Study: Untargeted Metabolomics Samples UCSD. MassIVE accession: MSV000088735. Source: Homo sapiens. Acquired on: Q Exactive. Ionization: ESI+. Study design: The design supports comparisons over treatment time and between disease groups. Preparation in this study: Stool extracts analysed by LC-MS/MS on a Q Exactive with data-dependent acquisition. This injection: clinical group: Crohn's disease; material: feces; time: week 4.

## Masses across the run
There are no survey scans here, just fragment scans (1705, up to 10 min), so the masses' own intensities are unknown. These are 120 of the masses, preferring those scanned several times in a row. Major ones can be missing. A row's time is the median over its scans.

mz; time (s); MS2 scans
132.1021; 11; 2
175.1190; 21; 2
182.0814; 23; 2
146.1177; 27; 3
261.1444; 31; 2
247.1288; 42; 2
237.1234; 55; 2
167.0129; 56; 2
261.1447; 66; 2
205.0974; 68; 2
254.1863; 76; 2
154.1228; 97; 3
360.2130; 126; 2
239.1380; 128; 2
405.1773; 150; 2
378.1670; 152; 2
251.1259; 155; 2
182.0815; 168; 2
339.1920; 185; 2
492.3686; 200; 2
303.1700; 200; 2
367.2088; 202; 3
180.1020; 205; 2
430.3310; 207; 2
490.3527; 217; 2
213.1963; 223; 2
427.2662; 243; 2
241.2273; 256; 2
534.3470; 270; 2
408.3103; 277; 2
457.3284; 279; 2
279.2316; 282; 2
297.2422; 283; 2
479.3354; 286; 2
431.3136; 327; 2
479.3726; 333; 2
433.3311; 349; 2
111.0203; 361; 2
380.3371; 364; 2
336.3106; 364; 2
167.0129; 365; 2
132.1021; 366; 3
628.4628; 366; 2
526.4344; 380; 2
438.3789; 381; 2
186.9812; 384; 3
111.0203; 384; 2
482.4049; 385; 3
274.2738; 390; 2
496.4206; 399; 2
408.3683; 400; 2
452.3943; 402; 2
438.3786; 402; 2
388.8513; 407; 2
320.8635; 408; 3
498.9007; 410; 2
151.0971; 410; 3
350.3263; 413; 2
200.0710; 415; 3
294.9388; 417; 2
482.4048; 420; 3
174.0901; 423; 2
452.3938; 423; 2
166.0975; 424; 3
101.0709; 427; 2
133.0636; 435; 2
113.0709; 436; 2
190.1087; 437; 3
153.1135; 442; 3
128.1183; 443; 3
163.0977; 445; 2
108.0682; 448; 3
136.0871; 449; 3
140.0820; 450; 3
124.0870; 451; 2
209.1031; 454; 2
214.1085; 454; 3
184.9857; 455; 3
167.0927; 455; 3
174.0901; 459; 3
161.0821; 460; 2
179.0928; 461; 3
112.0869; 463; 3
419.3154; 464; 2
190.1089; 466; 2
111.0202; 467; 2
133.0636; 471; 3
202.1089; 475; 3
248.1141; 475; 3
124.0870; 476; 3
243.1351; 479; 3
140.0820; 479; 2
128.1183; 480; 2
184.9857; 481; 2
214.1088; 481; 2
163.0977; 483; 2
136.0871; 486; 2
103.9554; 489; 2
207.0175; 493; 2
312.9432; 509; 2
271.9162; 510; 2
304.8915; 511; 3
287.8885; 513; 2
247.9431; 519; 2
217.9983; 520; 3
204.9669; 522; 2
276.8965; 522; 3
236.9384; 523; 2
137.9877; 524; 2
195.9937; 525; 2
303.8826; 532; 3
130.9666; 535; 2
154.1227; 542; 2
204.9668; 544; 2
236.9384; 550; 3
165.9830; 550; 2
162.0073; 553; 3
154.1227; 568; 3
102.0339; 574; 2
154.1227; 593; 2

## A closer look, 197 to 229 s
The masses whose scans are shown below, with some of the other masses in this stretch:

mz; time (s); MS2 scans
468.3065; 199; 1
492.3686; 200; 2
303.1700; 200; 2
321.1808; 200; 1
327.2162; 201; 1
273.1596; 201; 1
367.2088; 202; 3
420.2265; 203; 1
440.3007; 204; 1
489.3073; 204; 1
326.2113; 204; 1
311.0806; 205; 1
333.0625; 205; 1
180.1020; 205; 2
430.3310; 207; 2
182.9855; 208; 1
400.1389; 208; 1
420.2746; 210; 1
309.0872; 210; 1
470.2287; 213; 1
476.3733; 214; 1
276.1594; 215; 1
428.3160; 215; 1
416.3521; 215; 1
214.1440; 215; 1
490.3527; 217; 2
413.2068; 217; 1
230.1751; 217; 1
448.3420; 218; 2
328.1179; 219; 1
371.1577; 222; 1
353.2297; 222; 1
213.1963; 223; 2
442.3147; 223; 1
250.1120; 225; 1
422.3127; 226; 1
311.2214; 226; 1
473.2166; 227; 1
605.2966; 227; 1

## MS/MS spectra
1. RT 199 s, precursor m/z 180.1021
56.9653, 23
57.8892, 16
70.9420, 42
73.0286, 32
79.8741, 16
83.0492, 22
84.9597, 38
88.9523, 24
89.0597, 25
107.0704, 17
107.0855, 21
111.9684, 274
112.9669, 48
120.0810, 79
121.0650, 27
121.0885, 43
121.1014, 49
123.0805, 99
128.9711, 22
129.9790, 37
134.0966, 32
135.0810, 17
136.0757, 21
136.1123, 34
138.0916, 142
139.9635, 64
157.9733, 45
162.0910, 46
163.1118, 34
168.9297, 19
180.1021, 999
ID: Composition C10H14NO2+; not identified further.

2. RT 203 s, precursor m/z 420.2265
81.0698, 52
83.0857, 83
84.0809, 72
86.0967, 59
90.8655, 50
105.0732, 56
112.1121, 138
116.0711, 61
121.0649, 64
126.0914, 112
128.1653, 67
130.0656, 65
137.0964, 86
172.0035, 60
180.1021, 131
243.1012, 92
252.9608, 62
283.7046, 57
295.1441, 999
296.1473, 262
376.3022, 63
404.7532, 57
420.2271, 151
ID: Tentative composition C25H30N3O3+. (p = 0.71).
Peaks:
420.2271 C25H30N3O3+ (precursor)
295.1441 C18H19N2O2+
243.1012 C15H15O3+
180.1021 C10H14NO2+
137.0964 C9H13O+
130.0656 C9H8N+
126.0914 C7H12NO+
121.0649 C8H9O+
116.0711 C5H10NO2+
112.1121 C7H14N+
86.0967 C5H12N+
84.0809 C5H10N+
83.0857 C6H11+
81.0698 C6H9+

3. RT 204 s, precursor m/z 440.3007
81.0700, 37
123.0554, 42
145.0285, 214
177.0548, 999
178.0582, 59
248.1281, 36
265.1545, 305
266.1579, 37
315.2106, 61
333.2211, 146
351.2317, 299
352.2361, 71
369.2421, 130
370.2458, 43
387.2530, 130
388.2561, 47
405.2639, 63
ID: C24H42NO6+; most likely C24H38O6 as [M+NH4]+. No structure assigned. (p = 0.92). Likely class: Steroids and steroid derivatives. This scan alone may not settle the call.
Structure candidates for C24H38O6 [M+NH4]+, most likely first:
7% CC(CCC(=O)O)C1CCC2C3C(=O)C(O)C4CC(O)CCC4(C)C3CC(O)C12C
4% CC(CCC(=O)O)C1CCC2C3C(O)CC4CC(O)CCC4(C)C3C(O)C(=O)C12C
89% something else
Peaks:
405.2639 C24H37O5+ (H2O + NH3 lost)
387.2530 C24H35O4+ (2 H2O + NH3 lost)
369.2421 C24H33O3+
351.2317 C24H31O2+
177.0548 C10H9O3+
145.0285 C9H5O2+

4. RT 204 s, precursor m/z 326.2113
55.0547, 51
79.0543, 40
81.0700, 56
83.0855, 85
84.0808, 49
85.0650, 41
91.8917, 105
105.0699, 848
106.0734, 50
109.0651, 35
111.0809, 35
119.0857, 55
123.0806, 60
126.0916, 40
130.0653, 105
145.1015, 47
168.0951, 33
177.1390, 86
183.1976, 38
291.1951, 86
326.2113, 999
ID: C21H28NO2+; most likely C21H27NO2 as [M+H]+. No structure assigned. (p = 0.79).
Peaks:
326.2113 C21H28NO2+ (precursor)
145.1015 C11H13+
130.0653 C9H8N+
126.0916 C7H12NO+
123.0806 C8H11O+
119.0857 C9H11+
111.0809 C7H11O+
109.0651 C7H9O+
105.0699 C8H9+
85.0650 C5H9O+
84.0808 C5H10N+
83.0855 C6H11+
81.0700 C6H9+
79.0543 C6H7+
55.0547 C4H7+

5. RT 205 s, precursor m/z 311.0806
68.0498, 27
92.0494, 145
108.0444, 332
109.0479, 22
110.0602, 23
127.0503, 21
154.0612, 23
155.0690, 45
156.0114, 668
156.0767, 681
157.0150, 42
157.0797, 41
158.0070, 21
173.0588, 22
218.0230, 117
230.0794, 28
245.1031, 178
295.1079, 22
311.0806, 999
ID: Sulfadimethoxine, C12H14N4O4S, [M+H]+, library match (level 2). SMILES COc1cc(NS(=O)(=O)c2ccc(N)cc2)nc(OC)n1 Ambiguous: Sulfadoxine (COc1ncnc(NS(=O)(=O)c2ccc(N)cc2)c1OC) fits too.
Peaks:
311.0806 C12H15N4O4S+ (precursor)
245.1031 C12H13N4O2+ (H2O2S lost)
218.0230 C6H8N3O4S+ (C6H7N lost)
156.0767 C6H10N3O2+
156.0114 C6H6NO2S+
154.0612 C6H8N3O2+
127.0503 C5H7N2O2+
110.0602 C6H8NO+
108.0444 C6H6NO+
92.0494 C6H6N+

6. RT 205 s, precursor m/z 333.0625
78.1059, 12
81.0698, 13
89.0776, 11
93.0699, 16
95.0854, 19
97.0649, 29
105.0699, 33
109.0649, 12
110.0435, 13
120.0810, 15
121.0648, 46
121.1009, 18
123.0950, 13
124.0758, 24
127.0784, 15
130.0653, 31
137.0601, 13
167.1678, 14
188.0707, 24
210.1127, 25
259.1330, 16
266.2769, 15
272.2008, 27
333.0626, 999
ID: Appears at about the same time as scan 5, and the two masses fit one molecule, C12H14N4O4S, as [M+H]+ there and [M+Na]+ here. [M+Na]+ of C12H14N4O4S, probably Sulfadimethoxine, COc1cc(NS(=O)(=O)c2ccc(N)cc2)nc(OC)n1. Another ion of the same compound would help confirm this. (p = 0.74).
Peaks:
333.0626 C12H14N4NaO4S+ (precursor)
188.0707 C11H10NO2+
137.0601 C8H9O2+
130.0653 C9H8N+
124.0758 C7H10NO+
121.1009 C9H13+
121.0648 C8H9O+
120.0810 C8H10N+
109.0649 C7H9O+
105.0699 C8H9+
97.0649 C6H9O+
95.0854 C7H11+
93.0699 C7H9+
81.0698 C6H9+

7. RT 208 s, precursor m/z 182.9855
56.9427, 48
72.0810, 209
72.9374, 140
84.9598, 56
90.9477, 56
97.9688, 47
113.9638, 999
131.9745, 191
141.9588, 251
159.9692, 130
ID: Likely inorganic or metal-containing ion. (p = 0.80)

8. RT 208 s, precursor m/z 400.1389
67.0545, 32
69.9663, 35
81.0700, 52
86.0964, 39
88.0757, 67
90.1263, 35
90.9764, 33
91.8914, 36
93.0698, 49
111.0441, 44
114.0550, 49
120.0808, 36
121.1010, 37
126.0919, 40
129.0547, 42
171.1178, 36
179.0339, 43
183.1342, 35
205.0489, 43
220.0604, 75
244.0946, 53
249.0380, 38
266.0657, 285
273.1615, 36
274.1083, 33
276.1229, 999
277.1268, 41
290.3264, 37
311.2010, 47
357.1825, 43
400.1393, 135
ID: Formula candidates: C21H22NO7+ 0.90. Under C21H22NO7+: fragments: 276.1229 C15H18NO4+, 266.0657 C12H12NO6+, 220.0604 C11H10NO4+, 205.0489 C11H9O4+, 179.0339 C9H7O4+, 129.0547 C6H9O3+, 126.0919 C7H12NO+, 114.0550 C5H8NO2+, 111.0441 C6H7O2+, 93.0698 C7H9+, 88.0757 C4H10NO+, 81.0700 C6H9+. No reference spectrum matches.

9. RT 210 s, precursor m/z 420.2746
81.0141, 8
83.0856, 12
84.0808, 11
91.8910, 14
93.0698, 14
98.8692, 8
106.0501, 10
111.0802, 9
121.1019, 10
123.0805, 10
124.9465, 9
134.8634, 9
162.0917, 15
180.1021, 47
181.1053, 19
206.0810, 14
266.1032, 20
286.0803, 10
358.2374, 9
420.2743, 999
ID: Tentative composition C24H38NO5+. (p = 0.75).
Structure candidates for C24H37NO5 [M+H]+, most likely first:
10% CCC(=O)NC(Cc1ccc(OC)c(OC)c1)C(=O)OC1(C)CCC(C(C)C)CC1
5% CCC(=O)NC(Cc1ccc(OC)c(OC)c1)C(=O)OC1CC(C)CCC1C(C)C
85% something else
Peaks:
420.2743 C24H38NO5+ (precursor)
358.2374 C22H32NO3+ (C2H6O2 lost)
266.1032 C13H16NO5+
206.0810 C11H12NO3+
180.1021 C10H14NO2+
162.0917 C10H12NO+
123.0805 C8H11O+
121.1019 C9H13+
111.0802 C7H11O+
106.0501 C3H8NO3+
93.0698 C7H9+
84.0808 C5H10N+
83.0856 C6H11+

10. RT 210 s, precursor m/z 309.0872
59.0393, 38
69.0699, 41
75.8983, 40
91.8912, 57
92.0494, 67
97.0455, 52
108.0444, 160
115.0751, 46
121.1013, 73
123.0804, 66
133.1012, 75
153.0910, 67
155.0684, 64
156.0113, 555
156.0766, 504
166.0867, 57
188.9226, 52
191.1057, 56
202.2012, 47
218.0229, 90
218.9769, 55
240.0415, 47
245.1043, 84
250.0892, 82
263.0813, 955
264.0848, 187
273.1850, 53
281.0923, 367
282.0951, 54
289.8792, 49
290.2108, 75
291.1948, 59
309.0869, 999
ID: [M+H]+ of C17H12N2O4, probably Flazin, O=C(O)c1cc2c([nH]c3ccccc32)c(-c2ccc(CO)o2)n1. This scan alone may not settle the call. (p = 0.75).
Structure candidates for C17H12N2O4 [M+H]+, most likely first:
75% Flazin, O=C(O)c1cc2c([nH]c3ccccc32)c(-c2ccc(CO)o2)n1
25% something else
Peaks:
309.0869 C17H13N2O4+ (precursor)
281.0923 C16H13N2O3+ (CO lost)
263.0813 C16H11N2O2+ (CH2O2 lost)
108.0444 C6H6NO+
92.0494 C6H6N+

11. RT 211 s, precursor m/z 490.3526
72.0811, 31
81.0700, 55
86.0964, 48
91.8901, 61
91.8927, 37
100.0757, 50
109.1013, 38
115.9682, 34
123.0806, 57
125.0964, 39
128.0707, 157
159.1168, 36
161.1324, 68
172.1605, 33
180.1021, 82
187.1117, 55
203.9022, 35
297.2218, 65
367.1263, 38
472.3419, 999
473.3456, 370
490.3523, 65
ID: Composition C29H48NO5+; not identified further. (p = 0.99).
Peaks:
490.3523 C29H48NO5+ (precursor)
472.3419 C29H46NO4+ (H2O lost)
297.2218 C21H29O+
187.1117 C13H15O+
180.1021 C10H14NO2+
161.1324 C12H17+
128.0707 C6H10NO2+
123.0806 C8H11O+
100.0757 C5H10NO+
86.0964 C5H12N+
81.0700 C6H9+

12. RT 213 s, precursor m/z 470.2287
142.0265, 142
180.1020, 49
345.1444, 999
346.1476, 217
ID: Tentative composition C25H32N3O6+. Another ion of the same compound would help confirm this. (p = 0.69).
Peaks:
345.1444 C18H21N2O5+
180.1020 C10H14NO2+
142.0265 C6H6O4+•

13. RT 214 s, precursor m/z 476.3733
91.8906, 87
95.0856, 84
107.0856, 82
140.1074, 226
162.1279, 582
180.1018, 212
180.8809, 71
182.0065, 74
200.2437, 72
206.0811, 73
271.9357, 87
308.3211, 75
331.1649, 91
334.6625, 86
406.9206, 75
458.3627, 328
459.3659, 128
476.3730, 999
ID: Tentative composition C29H50NO4+. (p = 0.87).
Peaks:
476.3730 C29H50NO4+ (precursor)
458.3627 C29H48NO3+ (H2O lost)
206.0811 C11H12NO3+
180.1018 C10H14NO2+
162.1279 C11H16N+
140.1074 C8H14NO+
107.0856 C8H11+
95.0856 C7H11+

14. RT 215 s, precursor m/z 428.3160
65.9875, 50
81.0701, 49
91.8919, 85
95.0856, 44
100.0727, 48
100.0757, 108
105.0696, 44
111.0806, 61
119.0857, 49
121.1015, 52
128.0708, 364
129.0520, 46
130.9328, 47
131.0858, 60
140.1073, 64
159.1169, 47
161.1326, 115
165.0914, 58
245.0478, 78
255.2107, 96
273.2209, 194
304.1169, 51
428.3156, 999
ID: Tentative composition C27H42NO3+. (p = 0.82).
Peaks:
428.3156 C27H42NO3+ (precursor)
273.2209 C19H29O+
255.2107 C19H27+
165.0914 C10H13O2+
161.1326 C12H17+
159.1169 C12H15+
140.1073 C8H14NO+
131.0858 C10H11+
128.0708 C6H10NO2+
121.1015 C9H13+
119.0857 C9H11+
111.0806 C7H11O+
105.0696 C8H9+
100.0757 C5H10NO+
95.0856 C7H11+
81.0701 C6H9+

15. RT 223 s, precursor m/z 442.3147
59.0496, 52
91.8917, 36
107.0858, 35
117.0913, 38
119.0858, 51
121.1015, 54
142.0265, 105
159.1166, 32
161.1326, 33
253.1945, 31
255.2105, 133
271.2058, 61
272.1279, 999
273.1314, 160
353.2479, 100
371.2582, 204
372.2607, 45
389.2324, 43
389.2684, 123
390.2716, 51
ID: Composition C24H44NO6+; not identified further. This scan alone may not settle the call.

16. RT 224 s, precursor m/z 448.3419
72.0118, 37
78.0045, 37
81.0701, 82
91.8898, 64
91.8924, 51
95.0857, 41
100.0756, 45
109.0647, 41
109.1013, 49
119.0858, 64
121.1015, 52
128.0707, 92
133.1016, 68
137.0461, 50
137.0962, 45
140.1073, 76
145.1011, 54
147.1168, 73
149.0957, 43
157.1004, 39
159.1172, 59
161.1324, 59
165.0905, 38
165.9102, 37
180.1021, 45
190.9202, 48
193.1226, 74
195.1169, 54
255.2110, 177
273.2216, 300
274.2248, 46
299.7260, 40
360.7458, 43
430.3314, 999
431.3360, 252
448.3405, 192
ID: Composition C27H46NO4+; not identified further. (p = 1.00).
Peaks:
448.3405 C27H46NO4+ (precursor)
430.3314 C27H44NO3+ (H2O lost)
273.2216 C19H29O+
255.2110 C19H27+
195.1169 C15H15+
193.1226 C12H17O2+
180.1021 C10H14NO2+
161.1324 C12H17+
159.1172 C12H15+
149.0957 C10H13O+
147.1168 C11H15+
145.1011 C11H13+
140.1073 C8H14NO+
137.0962 C9H13O+
133.1016 C10H13+
128.0707 C6H10NO2+
121.1015 C9H13+
119.0858 C9H11+
109.1013 C8H13+
109.0647 C7H9O+
100.0756 C5H10NO+
95.0857 C7H11+
81.0701 C6H9+

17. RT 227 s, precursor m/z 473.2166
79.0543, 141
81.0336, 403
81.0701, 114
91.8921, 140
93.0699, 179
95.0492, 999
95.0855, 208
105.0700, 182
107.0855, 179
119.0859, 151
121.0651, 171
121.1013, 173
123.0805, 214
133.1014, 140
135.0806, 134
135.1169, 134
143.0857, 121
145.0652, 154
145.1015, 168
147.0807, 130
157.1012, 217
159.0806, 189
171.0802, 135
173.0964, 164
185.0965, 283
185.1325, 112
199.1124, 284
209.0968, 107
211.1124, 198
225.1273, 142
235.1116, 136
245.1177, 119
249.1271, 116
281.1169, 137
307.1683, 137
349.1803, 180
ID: C26H33O8+; most likely C26H32O8 as [M+H]+. No structure assigned. (p = 0.85).
Structure candidates for C26H32O8 [M+H]+, most likely first:
26% deoxylimonoic acid, CC1=C2CC(=O)OC(c3ccoc3)C2(C)CCC1C12COC(=O)CC1OC(C)(C)C2CC(=O)O
6% C=C1C2CCC3(C)C(c4ccoc4)OC(=O)CC13OC1CC(=O)OC(C)(C)C(C(=O)OC)C12C
4% CC1(C)OC2CC(=O)OCC23C1CC(=O)C1(C)C3CCC2(C)C(c3ccoc3)OC(=O)CC21O
4% C=C1C2CCC3(C)C(c4ccoc4)OC(=O)CC13OC1CC(=O)C(C)(C)C(C(O)C(=O)O)C12C
60% something else
Peaks:
349.1803 C23H25O3+
307.1683 C21H23O2+
281.1169 C18H17O3+
249.1271 C18H17O+
245.1177 C15H17O3+
235.1116 C17H15O+
225.1273 C16H17O+
211.1124 C15H15O+
209.0968 C15H13O+
199.1124 C14H15O+
185.1325 C14H17+
185.0965 C13H13O+
173.0964 C12H13O+
171.0802 C12H11O+
159.0806 C11H11O+
157.1012 C12H13+
147.0807 C10H11O+
145.1015 C11H13+
145.0652 C10H9O+
143.0857 C11H11+
135.1169 C10H15+
135.0806 C9H11O+
133.1014 C10H13+
123.0805 C8H11O+
121.1013 C9H13+
121.0651 C8H9O+
119.0859 C9H11+
107.0855 C8H11+
105.0700 C8H9+
95.0855 C7H11+
95.0492 C6H7O+
93.0699 C7H9+
81.0701 C6H9+
81.0336 C5H5O+
79.0543 C6H7+

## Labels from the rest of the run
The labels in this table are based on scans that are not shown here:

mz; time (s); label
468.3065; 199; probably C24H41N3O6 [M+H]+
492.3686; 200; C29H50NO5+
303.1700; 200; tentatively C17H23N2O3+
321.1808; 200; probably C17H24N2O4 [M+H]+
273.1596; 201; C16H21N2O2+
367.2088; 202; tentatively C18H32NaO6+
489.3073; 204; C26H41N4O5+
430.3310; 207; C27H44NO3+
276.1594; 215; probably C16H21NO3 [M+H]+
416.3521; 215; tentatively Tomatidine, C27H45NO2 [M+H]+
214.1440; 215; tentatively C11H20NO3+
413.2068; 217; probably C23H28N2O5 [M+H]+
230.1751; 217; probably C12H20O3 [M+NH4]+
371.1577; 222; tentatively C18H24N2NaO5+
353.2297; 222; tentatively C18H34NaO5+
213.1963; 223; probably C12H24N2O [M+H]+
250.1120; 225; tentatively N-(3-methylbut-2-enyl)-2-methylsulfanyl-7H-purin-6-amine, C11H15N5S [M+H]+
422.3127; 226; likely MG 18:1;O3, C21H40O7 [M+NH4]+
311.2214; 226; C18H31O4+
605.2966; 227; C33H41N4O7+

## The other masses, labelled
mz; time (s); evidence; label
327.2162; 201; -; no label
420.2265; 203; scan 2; tentatively C25H30N3O3+
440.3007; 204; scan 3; probably C24H38O6 [M+NH4]+
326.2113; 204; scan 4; probably C21H27NO2 [M+H]+
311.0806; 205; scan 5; putatively Sulfadimethoxine or an isomer, C12H14N4O4S [M+H]+, often an added standard
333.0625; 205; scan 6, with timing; probably [M+Na]+ of the molecule that gives 311.0806 (putatively Sulfadimethoxine or an isomer), often an added standard
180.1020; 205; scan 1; probably C10H14NO2+
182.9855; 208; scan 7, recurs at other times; probably an inorganic or metal-containing ion (perhaps background, or a peak's tail)
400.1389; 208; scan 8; no label
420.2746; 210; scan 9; tentatively C24H38NO5+
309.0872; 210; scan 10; likely Flazin, C17H12N2O4 [M+H]+
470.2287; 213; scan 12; tentatively C25H32N3O6+
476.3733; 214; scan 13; tentatively C29H50NO4+
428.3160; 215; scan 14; tentatively C27H42NO3+
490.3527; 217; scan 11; C29H48NO5+
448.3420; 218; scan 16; C27H46NO4+
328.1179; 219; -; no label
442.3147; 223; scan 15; probably C24H44NO6+
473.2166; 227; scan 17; probably C26H32O8 [M+H]+

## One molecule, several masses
- At 205 s, 2 masses probably come from one molecule, putatively Sulfadimethoxine or an isomer (C12H14N4O4S), often an added standard: 311.0806 [M+H]+ and 333.0625 [M+Na]+.